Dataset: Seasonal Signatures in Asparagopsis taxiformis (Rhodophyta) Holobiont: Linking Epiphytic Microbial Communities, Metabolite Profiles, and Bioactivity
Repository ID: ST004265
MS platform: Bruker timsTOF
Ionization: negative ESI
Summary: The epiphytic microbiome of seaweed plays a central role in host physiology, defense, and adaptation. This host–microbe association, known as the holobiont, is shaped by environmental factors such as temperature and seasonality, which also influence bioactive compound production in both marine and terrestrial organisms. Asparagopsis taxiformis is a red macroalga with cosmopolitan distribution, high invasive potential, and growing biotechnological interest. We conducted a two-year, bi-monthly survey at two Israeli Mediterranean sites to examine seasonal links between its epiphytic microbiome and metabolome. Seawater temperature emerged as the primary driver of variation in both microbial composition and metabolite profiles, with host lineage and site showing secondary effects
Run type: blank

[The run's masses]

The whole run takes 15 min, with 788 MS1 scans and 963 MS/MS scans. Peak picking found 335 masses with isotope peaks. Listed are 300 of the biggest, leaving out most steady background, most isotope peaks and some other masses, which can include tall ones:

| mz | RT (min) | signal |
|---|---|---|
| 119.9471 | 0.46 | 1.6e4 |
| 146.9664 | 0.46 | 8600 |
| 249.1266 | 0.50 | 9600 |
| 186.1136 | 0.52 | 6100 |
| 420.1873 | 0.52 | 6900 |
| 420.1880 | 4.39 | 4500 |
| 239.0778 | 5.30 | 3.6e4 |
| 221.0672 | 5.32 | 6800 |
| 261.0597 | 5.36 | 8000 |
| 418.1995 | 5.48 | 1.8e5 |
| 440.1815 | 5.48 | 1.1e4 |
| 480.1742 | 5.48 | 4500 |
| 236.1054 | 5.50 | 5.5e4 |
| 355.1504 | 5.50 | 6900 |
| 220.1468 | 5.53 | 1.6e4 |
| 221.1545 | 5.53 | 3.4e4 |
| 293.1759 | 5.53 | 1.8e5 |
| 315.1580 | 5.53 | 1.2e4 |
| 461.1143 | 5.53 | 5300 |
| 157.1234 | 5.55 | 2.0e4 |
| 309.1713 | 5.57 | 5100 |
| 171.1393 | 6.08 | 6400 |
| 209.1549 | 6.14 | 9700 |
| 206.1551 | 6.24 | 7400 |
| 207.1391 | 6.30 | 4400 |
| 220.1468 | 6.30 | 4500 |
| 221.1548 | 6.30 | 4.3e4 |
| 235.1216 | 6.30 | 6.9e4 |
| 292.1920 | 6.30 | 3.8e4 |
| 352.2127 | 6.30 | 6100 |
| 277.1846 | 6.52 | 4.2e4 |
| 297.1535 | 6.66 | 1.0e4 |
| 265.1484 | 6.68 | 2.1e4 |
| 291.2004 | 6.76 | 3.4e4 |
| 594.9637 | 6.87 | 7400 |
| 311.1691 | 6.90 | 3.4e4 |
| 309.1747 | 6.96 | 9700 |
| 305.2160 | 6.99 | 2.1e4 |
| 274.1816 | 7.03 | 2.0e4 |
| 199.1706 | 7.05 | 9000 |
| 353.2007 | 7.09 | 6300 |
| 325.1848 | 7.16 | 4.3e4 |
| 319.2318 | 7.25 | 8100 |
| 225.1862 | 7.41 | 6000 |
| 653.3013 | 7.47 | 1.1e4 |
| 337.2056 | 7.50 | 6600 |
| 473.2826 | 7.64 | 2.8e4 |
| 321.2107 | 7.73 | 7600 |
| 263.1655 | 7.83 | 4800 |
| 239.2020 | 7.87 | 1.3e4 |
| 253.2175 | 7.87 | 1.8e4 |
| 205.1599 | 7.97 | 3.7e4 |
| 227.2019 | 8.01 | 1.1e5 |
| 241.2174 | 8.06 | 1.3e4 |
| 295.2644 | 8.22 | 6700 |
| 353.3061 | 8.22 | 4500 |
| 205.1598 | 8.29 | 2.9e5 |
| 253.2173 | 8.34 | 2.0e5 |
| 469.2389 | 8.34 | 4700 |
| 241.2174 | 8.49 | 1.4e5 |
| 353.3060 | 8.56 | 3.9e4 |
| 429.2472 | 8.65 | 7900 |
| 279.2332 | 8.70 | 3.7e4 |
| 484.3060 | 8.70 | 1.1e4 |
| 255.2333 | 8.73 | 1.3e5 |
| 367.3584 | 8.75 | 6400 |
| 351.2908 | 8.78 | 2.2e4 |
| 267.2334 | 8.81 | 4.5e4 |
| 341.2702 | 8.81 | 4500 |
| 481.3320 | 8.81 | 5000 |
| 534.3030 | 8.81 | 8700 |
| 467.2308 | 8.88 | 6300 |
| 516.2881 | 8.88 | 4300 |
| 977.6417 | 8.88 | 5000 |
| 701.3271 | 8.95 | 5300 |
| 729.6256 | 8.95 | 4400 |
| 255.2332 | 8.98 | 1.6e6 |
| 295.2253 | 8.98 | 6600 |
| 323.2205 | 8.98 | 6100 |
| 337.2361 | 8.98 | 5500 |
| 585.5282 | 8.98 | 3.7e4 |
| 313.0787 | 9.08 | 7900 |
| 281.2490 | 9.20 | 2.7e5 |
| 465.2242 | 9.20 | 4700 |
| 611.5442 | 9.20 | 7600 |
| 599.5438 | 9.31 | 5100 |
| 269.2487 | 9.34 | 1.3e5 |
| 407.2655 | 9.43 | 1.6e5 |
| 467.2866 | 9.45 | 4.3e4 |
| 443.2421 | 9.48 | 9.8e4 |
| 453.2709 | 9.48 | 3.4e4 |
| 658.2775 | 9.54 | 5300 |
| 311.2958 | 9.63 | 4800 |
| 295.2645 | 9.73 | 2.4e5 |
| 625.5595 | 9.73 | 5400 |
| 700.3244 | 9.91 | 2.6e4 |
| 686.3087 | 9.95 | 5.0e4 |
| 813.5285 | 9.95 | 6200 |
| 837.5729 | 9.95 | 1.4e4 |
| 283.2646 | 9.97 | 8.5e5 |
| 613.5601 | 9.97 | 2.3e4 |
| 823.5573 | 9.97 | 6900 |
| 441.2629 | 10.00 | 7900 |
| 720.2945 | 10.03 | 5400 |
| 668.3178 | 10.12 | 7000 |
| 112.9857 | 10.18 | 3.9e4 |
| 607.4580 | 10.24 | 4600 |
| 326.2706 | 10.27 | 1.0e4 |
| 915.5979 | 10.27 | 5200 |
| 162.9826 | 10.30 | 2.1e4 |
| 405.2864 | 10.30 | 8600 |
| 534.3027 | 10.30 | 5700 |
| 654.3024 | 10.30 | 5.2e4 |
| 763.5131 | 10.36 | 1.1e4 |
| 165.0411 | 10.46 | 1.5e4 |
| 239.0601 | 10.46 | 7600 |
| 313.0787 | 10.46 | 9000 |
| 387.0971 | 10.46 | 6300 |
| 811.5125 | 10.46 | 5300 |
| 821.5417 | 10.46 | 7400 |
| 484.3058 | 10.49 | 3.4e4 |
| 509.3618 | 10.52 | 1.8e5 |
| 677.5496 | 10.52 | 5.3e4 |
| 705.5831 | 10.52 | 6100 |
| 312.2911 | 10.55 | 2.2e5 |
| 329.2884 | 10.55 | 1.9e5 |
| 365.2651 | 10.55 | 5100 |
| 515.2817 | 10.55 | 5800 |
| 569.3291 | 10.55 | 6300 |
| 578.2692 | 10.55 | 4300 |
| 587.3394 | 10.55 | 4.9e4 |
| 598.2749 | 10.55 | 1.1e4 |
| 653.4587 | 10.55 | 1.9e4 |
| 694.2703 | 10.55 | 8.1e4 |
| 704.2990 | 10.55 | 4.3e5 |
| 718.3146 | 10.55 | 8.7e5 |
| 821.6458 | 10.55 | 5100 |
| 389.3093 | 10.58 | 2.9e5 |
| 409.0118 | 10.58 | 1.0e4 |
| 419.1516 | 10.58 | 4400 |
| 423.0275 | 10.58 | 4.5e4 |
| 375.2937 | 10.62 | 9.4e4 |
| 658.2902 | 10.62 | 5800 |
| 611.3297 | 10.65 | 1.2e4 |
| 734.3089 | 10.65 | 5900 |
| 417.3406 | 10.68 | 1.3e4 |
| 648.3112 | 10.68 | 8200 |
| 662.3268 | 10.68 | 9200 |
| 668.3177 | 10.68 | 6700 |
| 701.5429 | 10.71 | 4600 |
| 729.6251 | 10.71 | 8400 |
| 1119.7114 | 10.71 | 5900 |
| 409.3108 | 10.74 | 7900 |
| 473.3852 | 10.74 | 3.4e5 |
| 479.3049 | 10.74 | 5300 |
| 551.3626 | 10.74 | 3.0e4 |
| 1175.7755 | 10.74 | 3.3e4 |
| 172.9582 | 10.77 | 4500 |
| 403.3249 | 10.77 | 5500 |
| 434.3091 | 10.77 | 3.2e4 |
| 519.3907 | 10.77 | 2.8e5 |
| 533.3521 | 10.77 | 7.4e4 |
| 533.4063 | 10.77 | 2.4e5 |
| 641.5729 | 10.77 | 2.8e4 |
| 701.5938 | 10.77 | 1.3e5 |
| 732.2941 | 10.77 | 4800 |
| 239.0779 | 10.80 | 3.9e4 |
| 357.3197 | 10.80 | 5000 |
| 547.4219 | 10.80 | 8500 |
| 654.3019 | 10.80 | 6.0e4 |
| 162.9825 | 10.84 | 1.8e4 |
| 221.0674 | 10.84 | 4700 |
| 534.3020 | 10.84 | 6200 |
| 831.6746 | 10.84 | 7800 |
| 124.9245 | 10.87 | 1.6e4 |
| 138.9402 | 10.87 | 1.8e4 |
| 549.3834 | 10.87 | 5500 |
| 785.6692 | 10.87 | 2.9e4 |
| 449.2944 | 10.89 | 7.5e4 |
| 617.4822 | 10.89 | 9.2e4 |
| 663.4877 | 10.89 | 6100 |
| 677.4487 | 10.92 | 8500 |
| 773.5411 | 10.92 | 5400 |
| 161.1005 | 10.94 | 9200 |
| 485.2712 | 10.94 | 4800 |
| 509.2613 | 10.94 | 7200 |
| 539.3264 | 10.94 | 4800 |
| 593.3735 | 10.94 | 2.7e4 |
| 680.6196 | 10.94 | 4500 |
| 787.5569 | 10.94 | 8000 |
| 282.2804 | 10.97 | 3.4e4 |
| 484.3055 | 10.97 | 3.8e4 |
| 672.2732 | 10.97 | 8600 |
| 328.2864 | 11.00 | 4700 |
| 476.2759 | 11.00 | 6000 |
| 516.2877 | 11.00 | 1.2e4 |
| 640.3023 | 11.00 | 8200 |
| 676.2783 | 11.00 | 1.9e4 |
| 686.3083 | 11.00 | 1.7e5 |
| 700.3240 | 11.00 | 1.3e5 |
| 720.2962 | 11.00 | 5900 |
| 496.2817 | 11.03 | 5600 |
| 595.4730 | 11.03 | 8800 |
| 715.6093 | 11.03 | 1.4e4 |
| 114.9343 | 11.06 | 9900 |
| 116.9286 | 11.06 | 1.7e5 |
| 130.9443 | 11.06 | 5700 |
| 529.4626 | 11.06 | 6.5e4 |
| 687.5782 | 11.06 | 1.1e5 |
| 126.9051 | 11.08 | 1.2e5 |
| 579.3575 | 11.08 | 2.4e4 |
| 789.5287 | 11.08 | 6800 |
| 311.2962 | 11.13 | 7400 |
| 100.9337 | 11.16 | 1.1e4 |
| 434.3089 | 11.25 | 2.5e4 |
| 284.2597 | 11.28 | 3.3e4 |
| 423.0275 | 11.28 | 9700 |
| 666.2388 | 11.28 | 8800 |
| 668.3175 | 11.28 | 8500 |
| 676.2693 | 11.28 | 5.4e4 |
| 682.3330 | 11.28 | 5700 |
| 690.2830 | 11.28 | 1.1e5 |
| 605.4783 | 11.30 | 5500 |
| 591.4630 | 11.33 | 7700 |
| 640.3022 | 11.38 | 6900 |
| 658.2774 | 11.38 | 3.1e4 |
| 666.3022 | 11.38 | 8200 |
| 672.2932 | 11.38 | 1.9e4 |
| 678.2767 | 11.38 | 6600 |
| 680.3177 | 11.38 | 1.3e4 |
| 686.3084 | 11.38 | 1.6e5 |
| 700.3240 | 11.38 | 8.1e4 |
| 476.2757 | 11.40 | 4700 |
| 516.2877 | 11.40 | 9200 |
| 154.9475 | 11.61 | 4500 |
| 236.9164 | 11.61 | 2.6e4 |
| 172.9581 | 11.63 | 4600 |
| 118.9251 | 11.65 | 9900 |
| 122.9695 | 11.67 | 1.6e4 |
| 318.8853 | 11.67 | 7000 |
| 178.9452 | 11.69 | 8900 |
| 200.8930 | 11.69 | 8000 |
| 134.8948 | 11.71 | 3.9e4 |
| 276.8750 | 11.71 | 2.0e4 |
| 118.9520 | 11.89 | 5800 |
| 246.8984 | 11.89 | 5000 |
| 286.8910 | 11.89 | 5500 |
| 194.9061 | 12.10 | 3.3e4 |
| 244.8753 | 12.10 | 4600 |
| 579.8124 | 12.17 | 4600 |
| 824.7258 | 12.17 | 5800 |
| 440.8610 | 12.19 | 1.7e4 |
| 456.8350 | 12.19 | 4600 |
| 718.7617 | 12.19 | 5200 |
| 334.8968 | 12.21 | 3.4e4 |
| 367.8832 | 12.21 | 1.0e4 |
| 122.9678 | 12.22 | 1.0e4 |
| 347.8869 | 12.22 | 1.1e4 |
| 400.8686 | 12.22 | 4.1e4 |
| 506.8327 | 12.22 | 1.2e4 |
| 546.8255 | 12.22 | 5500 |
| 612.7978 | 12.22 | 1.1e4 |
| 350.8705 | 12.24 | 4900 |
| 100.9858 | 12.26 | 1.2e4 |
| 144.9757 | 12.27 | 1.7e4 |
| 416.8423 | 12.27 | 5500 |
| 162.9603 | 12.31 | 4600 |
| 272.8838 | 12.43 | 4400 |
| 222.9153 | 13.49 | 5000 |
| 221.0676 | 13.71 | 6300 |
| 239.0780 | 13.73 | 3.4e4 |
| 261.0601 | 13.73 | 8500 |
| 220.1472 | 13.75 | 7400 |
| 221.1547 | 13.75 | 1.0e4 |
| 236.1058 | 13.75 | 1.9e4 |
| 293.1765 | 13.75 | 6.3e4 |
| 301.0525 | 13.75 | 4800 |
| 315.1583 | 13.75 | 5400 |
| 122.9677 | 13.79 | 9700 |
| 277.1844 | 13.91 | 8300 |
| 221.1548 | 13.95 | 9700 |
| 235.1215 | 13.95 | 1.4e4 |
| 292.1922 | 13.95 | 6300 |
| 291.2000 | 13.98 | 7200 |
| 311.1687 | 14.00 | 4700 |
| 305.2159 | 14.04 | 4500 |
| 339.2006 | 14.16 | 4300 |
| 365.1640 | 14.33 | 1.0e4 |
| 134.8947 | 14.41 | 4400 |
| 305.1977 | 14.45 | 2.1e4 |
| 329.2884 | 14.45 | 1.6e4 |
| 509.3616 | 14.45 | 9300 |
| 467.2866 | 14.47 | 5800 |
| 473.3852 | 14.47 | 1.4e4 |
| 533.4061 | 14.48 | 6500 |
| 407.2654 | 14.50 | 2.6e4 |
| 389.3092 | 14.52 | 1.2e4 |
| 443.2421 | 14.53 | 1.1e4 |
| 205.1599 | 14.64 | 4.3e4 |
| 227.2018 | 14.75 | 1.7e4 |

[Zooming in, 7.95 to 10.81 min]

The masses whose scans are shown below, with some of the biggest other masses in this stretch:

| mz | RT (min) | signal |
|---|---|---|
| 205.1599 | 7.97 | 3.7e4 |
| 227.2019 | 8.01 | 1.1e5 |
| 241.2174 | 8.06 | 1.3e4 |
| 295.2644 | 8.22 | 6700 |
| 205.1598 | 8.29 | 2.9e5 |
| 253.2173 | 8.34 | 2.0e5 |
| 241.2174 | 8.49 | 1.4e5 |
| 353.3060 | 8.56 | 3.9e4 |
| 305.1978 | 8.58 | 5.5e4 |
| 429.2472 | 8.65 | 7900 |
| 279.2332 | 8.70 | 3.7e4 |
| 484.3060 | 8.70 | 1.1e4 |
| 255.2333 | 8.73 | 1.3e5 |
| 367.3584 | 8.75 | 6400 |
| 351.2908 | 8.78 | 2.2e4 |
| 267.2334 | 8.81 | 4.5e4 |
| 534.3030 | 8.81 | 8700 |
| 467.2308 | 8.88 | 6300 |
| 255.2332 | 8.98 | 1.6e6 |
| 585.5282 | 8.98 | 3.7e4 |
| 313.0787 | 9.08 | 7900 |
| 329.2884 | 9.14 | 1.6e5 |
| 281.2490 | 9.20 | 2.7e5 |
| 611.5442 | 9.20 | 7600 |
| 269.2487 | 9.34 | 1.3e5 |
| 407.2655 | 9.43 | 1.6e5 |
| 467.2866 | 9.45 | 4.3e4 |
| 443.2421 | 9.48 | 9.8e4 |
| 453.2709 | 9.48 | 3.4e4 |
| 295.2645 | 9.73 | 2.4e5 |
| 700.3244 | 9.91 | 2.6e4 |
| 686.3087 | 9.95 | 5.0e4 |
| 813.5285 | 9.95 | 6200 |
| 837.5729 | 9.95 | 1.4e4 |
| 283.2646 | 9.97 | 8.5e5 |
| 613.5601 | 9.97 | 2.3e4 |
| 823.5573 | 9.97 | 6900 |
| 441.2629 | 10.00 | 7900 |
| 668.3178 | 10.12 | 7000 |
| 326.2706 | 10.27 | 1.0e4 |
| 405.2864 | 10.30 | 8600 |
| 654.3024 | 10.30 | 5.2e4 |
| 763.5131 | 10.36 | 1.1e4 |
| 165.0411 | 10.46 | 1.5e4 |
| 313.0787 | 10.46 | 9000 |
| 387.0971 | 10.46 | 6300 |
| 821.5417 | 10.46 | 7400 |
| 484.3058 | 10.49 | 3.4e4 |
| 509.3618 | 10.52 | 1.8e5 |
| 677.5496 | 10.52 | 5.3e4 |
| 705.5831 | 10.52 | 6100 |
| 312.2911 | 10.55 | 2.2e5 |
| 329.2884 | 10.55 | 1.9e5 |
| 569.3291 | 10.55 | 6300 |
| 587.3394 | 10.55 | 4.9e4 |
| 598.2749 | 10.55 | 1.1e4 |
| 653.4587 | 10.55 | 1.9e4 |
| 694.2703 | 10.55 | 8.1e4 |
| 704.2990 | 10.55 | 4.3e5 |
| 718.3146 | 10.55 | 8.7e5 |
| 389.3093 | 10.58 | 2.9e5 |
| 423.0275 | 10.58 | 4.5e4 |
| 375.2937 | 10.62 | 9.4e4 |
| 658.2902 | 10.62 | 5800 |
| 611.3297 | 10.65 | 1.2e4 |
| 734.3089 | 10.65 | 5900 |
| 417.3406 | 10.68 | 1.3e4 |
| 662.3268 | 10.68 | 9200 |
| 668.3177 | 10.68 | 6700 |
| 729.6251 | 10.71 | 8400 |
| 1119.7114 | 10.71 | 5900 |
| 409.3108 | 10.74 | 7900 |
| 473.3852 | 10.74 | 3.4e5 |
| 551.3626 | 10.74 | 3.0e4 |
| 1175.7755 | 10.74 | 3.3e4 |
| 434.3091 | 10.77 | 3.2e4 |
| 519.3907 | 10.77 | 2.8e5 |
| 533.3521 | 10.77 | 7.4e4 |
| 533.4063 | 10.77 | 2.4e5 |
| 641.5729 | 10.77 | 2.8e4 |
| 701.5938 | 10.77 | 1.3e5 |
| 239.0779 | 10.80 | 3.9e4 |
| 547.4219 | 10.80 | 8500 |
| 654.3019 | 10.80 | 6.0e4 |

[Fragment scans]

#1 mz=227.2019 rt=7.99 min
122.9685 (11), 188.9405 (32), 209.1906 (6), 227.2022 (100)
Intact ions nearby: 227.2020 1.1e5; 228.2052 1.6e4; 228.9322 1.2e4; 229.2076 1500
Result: Tentative composition C14H27O2-.

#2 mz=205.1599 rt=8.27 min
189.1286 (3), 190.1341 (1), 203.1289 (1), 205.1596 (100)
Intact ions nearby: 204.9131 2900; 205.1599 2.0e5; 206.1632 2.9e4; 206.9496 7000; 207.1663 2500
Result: [M-H]- of C14H22O; a weak lead is 2,4-di-tert-Butylphenol, CC(C)(C)c1ccc(O)c(C(C)(C)C)c1 or something close to it. Confidence 0.52.
Annotated peaks: m/z 189.1286 C13H17O- (loss of CH4); m/z 205.1596 C14H21O- (precursor)

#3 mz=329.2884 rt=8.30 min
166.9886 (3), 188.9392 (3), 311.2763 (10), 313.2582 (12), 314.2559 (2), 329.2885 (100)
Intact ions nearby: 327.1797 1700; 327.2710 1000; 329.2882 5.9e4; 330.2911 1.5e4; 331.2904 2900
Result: Tentative composition C20H39O3-. What was isolated is the M+2 isotope of that ion.

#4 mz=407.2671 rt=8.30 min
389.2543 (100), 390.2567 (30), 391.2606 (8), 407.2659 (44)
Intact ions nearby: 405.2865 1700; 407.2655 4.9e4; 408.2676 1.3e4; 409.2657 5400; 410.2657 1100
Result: Tentative composition C20H39O8-. This scan alone may not settle the call. Confidence 0.80.
Annotated peaks: m/z 389.2543 C20H37O7- (loss of H2O); m/z 407.2659 C20H39O8- (precursor)

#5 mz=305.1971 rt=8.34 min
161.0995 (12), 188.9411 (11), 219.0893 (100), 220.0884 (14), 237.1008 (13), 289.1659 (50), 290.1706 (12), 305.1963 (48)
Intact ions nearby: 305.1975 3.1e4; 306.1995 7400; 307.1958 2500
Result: Tentative composition C15H29O6-. This scan alone may not settle the call.

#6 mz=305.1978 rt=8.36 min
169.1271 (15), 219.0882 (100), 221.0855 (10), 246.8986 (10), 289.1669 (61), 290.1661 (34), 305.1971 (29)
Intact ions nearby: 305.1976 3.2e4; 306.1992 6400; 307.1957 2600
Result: Tentative composition C15H29O6-. This scan alone may not settle the call. Confidence 0.79.
Annotated peaks: m/z 219.0882 C9H15O6- (loss of C6H14); m/z 289.1669 C14H25O6- (loss of CH4); m/z 305.1971 C15H29O6- (precursor)

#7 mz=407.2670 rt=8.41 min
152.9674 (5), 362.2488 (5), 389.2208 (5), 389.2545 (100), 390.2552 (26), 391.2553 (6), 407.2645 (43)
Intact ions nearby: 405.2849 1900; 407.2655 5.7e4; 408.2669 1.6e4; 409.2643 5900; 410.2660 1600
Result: Tentative composition C20H39O8-. This scan alone may not settle the call. Confidence 0.80.
Annotated peaks: m/z 389.2545 C20H37O7- (loss of H2O); m/z 407.2645 C20H39O8- (precursor)

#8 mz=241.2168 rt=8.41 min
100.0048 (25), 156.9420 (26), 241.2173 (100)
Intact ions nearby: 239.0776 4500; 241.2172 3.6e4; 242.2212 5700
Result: Tentative composition C15H29O2-. This scan alone may not settle the call.

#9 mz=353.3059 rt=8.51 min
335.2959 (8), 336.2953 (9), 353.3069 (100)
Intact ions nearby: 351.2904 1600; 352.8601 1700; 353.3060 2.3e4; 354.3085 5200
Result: Likely formula C22H42O3 ([M-H]-, ion C22H41O3-).

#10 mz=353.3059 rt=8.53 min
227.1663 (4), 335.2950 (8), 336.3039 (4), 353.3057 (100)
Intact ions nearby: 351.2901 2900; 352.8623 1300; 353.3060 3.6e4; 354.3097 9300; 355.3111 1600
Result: Likely formula C22H42O3 ([M-H]-, ion C22H41O3-). Confidence 0.79.
Annotated peaks: m/z 227.1663 C13H23O3-; m/z 335.2950 C22H39O2- (loss of H2O); m/z 353.3057 C22H41O3- (precursor)

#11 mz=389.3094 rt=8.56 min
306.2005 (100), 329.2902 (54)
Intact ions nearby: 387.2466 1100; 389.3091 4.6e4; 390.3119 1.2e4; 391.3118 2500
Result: Tentative composition C22H45O3S-. This ion alone may not settle the call. Some main peaks are unassigned, so the spectrum may be mixed.

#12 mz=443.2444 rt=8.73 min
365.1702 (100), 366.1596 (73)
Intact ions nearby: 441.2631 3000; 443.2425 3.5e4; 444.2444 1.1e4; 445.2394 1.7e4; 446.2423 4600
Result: This mass peaks at the same time as that of scan 4, and the two masses fit one molecule, C20H40O8, as [M-H]- there and [M+Cl]- here. Without that clue: Ion formula C26H35O6-; adduct and structure open. This scan alone may not settle the call. Some main peaks are unassigned, so the spectrum may be mixed.

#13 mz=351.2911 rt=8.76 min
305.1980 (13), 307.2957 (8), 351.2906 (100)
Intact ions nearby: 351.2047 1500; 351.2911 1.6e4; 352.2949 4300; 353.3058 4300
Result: Ion formula C22H39O3-; adduct and structure open. This scan alone may not settle the call.

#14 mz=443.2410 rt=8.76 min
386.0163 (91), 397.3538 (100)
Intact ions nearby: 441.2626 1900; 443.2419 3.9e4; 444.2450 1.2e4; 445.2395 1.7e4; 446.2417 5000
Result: This mass peaks at the same time as that of scan 4, and together they fit one molecule, C20H40O8, as [M-H]- there and [M+Cl]- here. So this ion is probably C20H40ClO8-.

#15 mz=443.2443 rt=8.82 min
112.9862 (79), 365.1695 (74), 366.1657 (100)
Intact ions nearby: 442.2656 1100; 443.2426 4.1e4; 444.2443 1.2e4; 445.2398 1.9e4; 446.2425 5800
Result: This mass peaks at the same time as that of scan 4, and the two masses fit one molecule, C20H40O8, as [M-H]- there and [M+Cl]- here. From this scan alone: Ion formula C26H35O6-; adduct and structure open. This scan alone may not settle the call. Some main peaks are unassigned, so the spectrum may be mixed.

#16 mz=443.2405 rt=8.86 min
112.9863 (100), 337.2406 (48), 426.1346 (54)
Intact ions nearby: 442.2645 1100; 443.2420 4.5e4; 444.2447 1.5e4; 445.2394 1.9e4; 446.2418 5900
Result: This mass peaks at the same time as that of scan 4, and the two masses fit one molecule, C20H40O8, as [M-H]- there and [M+Cl]- here. From this scan alone: Tentative composition C24H40ClO3S-. This ion alone may not settle the call. Some main peaks are unassigned, so the spectrum may be mixed.

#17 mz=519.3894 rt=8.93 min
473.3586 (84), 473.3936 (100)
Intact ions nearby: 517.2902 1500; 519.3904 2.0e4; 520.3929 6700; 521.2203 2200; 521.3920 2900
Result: Tentative composition C28H55O8-. This scan alone may not settle the call. Some main peaks are unassigned, so the spectrum may be mixed.

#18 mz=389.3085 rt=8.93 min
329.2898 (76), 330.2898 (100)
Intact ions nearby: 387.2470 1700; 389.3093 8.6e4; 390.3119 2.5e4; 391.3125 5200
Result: Ion formula C25H41O3-; adduct and structure open. This scan alone may not settle the call.

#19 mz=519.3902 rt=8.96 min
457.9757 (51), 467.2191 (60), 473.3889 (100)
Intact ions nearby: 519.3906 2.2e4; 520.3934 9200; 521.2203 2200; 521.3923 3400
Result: Ion formula C28H55O8-; adduct and structure open. This scan alone may not settle the call. Some main peaks are unassigned, so the spectrum may be mixed.

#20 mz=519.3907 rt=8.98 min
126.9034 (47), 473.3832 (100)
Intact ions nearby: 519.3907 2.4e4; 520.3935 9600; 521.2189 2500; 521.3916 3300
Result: Tentative composition C28H55O8-. Confidence 0.60.
Annotated peaks: m/z 473.3832 C27H53O6- (loss of CH2O2)

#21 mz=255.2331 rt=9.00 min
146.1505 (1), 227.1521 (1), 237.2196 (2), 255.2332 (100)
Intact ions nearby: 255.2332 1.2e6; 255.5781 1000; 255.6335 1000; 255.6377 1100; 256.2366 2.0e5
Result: Tentative composition C16H31O2-.

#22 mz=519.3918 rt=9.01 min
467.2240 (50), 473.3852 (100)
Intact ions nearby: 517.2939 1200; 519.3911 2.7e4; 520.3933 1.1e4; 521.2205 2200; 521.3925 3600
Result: Ion formula C28H55O8-; adduct and structure open. This scan alone may not settle the call. Confidence 0.91.
Annotated peaks: m/z 473.3852 C27H53O6- (loss of CH2O2)

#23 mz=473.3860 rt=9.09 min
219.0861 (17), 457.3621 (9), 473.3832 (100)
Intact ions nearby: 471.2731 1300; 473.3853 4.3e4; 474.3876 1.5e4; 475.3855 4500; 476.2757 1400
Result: Elutes with scan 22, which has this ion among its fragments, so it may be a piece formed before the scan. Without that clue: Tentative composition C27H53O6-. This ion alone may not settle the call.

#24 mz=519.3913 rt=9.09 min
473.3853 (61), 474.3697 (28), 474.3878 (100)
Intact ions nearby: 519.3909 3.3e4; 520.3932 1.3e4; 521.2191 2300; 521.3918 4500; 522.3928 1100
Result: Ion formula C28H55O8-; adduct and structure open. This scan alone may not settle the call. Some main peaks are unassigned, so the spectrum may be mixed.

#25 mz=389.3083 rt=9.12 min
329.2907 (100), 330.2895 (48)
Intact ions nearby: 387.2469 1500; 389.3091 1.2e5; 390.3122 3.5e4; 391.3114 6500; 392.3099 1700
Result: Ion formula C25H41O3-; adduct and structure open. This scan alone may not settle the call. Some main peaks are unassigned, so the spectrum may be mixed.

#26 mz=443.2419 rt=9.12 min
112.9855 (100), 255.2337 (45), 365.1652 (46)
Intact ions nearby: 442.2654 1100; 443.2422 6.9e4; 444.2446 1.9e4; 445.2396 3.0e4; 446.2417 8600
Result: This mass peaks at the same time as that of scan 4, and the two masses fit one molecule, C20H40O8, as [M-H]- there and [M+Cl]- here. That would make the ion C20H40ClO8-.

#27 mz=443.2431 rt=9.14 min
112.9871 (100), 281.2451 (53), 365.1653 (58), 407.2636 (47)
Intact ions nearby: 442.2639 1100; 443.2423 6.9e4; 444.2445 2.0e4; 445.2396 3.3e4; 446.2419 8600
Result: This mass peaks at the same time as that of scan 4, and the two masses fit one molecule, C20H40O8, as [M-H]- there and [M+Cl]- here. From this scan alone: Ion formula C26H35O6-; adduct and structure open. This scan alone may not settle the call. Some main peaks are unassigned, so the spectrum may be mixed.

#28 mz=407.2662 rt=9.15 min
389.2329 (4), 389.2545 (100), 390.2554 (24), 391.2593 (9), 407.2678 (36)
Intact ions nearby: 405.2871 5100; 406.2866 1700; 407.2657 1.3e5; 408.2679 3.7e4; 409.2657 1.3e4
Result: Ion formula C20H39O8-; adduct and structure open. This scan alone may not settle the call. Confidence 0.91.
Annotated peaks: m/z 389.2545 C20H37O7- (loss of H2O); m/z 407.2678 C20H39O8- (precursor)

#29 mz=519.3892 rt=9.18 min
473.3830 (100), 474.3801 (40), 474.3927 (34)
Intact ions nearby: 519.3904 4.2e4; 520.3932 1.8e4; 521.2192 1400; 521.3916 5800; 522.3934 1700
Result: Ion formula C28H55O8-; adduct and structure open. This scan alone may not settle the call.

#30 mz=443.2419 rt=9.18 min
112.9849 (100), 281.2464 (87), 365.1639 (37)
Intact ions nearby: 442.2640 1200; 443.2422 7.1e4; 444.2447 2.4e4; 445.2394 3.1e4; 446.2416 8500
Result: This mass peaks at the same time as that of scan 4, and together they fit one molecule, C20H40O8, as [M-H]- there and [M+Cl]- here. That would make the ion C20H40ClO8-.

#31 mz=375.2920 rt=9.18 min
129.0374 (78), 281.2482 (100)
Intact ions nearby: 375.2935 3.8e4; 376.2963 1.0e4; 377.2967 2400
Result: Tentative composition C24H39O3-. This ion alone may not settle the call. Confidence 0.85.
Annotated peaks: m/z 281.2482 C18H33O2- (loss of C6H6O)

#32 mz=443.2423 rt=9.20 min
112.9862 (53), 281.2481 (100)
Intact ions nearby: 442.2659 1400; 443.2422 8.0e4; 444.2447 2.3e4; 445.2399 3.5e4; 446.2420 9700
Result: This mass peaks at the same time as that of scan 4, and the two masses fit one molecule, C20H40O8, as [M-H]- there and [M+Cl]- here. Without that clue: Ion formula C26H35O6-; adduct and structure open. This scan alone may not settle the call.

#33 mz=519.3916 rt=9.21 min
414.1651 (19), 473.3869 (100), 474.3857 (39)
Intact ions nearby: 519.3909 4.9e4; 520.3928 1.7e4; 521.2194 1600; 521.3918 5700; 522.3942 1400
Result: Ion formula C28H55O8-; adduct and structure open. This scan alone may not settle the call. Confidence 0.95.
Annotated peaks: m/z 473.3869 C27H53O6- (loss of CH2O2)

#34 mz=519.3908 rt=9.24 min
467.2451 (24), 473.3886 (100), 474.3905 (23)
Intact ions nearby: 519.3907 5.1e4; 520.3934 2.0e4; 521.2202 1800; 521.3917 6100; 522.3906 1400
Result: Tentative composition C28H55O8-. This scan alone may not settle the call.

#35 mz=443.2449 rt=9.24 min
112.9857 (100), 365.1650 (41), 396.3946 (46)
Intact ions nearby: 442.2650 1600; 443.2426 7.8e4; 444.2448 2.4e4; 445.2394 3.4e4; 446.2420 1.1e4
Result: This mass peaks at the same time as that of scan 4, and the two masses fit one molecule, C20H40O8, as [M-H]- there and [M+Cl]- here. Without that clue: Ion formula C26H35O6-; adduct and structure open. This scan alone may not settle the call. Some main peaks are unassigned, so the spectrum may be mixed.

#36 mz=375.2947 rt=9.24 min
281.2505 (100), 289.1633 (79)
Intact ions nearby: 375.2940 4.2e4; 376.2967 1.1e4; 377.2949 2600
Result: Tentative composition C21H43O3S-. This ion alone may not settle the call.

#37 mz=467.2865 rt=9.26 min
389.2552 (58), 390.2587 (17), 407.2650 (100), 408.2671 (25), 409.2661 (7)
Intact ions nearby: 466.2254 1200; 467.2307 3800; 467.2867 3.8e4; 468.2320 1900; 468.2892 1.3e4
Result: Tentative composition C26H43O5S-. This ion alone may not settle the call.

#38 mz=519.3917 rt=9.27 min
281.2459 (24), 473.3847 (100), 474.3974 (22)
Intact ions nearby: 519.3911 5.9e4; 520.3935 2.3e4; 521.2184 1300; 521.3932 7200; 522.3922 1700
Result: Ion formula C28H55O8-; adduct and structure open. This scan alone may not settle the call. Confidence 0.95.
Annotated peaks: m/z 473.3847 C27H53O6- (loss of CH2O2)

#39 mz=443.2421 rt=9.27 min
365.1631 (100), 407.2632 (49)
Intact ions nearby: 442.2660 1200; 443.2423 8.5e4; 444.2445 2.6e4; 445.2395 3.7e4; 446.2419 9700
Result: This mass peaks at the same time as that of scan 4, and the two masses fit one molecule, C20H40O8, as [M-H]- there and [M+Cl]- here. Going by this scan only: Ion formula C26H35O6-; adduct and structure open. This scan alone may not settle the call. Some main peaks are unassigned, so the spectrum may be mixed.

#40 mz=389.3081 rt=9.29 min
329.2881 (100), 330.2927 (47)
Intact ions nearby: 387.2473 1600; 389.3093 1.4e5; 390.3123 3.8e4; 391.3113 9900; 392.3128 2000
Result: Ion formula C25H41O3-; adduct and structure open. This scan alone may not settle the call.

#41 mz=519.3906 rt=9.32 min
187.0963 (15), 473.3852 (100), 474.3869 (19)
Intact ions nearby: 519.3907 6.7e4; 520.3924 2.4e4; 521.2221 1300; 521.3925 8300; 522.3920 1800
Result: Ion formula C28H55O8-; adduct and structure open. Confidence 0.92.
Annotated peaks: m/z 473.3852 C27H53O6- (loss of CH2O2)

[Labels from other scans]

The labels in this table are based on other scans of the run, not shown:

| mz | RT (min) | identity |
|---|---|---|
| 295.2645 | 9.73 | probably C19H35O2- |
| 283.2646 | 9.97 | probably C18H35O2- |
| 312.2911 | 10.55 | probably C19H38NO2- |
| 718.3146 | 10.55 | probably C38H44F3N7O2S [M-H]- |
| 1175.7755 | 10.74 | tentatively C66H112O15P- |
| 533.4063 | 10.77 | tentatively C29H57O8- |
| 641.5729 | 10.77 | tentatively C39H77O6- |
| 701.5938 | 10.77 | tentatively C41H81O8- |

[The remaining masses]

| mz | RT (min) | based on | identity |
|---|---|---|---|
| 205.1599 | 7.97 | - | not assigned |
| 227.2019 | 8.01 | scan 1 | tentatively C14H27O2- |
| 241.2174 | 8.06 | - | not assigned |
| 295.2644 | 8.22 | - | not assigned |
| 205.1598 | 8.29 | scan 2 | tentatively 2,4-di-tert-Butylphenol or an isomer, C14H22O [M-H]-, usually a lab contaminant |
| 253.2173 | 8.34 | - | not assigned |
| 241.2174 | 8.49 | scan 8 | tentatively C15H29O2- |
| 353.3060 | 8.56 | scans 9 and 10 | probably C22H42O3 [M-H]- |
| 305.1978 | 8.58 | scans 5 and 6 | tentatively C15H29O6- |
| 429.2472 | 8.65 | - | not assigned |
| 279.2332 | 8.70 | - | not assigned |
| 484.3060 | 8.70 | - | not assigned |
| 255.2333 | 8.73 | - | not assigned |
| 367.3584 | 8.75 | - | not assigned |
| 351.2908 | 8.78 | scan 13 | probably C22H39O3- |
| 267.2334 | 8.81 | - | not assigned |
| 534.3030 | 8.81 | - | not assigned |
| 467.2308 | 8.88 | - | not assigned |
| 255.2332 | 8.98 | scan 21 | tentatively C16H31O2- |
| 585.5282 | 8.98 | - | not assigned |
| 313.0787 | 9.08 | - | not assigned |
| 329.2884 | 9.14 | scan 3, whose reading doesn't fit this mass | not assigned |
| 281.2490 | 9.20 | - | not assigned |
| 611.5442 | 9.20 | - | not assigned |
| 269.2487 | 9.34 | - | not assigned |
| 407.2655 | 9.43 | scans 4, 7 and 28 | tentatively C20H39O8-, which with 453.2709 and 443.2421 fits [M-H]- of C20H40O8 |
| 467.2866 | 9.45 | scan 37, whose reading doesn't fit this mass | not assigned |
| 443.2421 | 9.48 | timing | probably [M+Cl]- of the molecule that gives 407.2655 (tentatively C20H40O8) |
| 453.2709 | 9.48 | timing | probably [M+HCOO]- of the molecule that gives 407.2655 (tentatively C20H40O8) |
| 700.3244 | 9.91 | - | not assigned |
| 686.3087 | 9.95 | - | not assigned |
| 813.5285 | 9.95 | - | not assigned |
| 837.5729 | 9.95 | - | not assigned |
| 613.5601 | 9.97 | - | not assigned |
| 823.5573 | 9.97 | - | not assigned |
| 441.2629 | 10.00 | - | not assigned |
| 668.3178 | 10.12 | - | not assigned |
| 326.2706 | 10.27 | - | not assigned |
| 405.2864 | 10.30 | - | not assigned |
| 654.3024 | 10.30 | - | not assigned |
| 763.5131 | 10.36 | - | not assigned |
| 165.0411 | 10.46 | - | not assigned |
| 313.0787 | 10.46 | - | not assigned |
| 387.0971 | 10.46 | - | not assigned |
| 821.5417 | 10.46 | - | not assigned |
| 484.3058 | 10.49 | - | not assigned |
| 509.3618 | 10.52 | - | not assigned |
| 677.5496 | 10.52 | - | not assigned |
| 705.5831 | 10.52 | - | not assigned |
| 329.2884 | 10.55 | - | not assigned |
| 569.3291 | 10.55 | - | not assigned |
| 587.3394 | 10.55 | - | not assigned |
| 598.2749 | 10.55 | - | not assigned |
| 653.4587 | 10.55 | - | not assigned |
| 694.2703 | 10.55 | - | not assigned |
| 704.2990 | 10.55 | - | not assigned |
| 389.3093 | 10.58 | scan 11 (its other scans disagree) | tentatively C22H45O3S- (the spectrum may be mixed) |
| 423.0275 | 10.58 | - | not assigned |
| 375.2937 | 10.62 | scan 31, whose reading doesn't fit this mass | not assigned |
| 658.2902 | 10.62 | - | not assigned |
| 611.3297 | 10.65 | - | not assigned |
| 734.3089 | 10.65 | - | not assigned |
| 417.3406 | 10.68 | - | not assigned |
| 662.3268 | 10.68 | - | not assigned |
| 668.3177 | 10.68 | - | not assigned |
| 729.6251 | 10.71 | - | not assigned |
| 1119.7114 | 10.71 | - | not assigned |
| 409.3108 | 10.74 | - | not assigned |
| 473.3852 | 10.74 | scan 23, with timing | probably [M-H]- of the molecule that gives 533.4063 (tentatively C27H54O6) |
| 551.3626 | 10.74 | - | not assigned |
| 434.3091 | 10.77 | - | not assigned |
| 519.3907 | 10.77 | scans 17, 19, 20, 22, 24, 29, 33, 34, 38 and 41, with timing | probably [M+HCOO]- of the molecule that gives 533.4063 (tentatively C27H54O6) |
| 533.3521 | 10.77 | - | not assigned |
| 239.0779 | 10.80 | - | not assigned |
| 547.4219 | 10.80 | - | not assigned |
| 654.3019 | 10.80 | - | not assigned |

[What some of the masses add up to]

- At 9.43 min, 3 masses probably come from one molecule, C20H40O8: 407.2655 [M-H]-, 453.2709 [M+HCOO]- and 443.2421 [M+Cl]-.
- At 10.77 min, 3 masses probably come from one molecule, C27H54O6: 533.4063 [M+CH3COO]-, 473.3852 [M-H]- and 519.3907 [M+HCOO]-.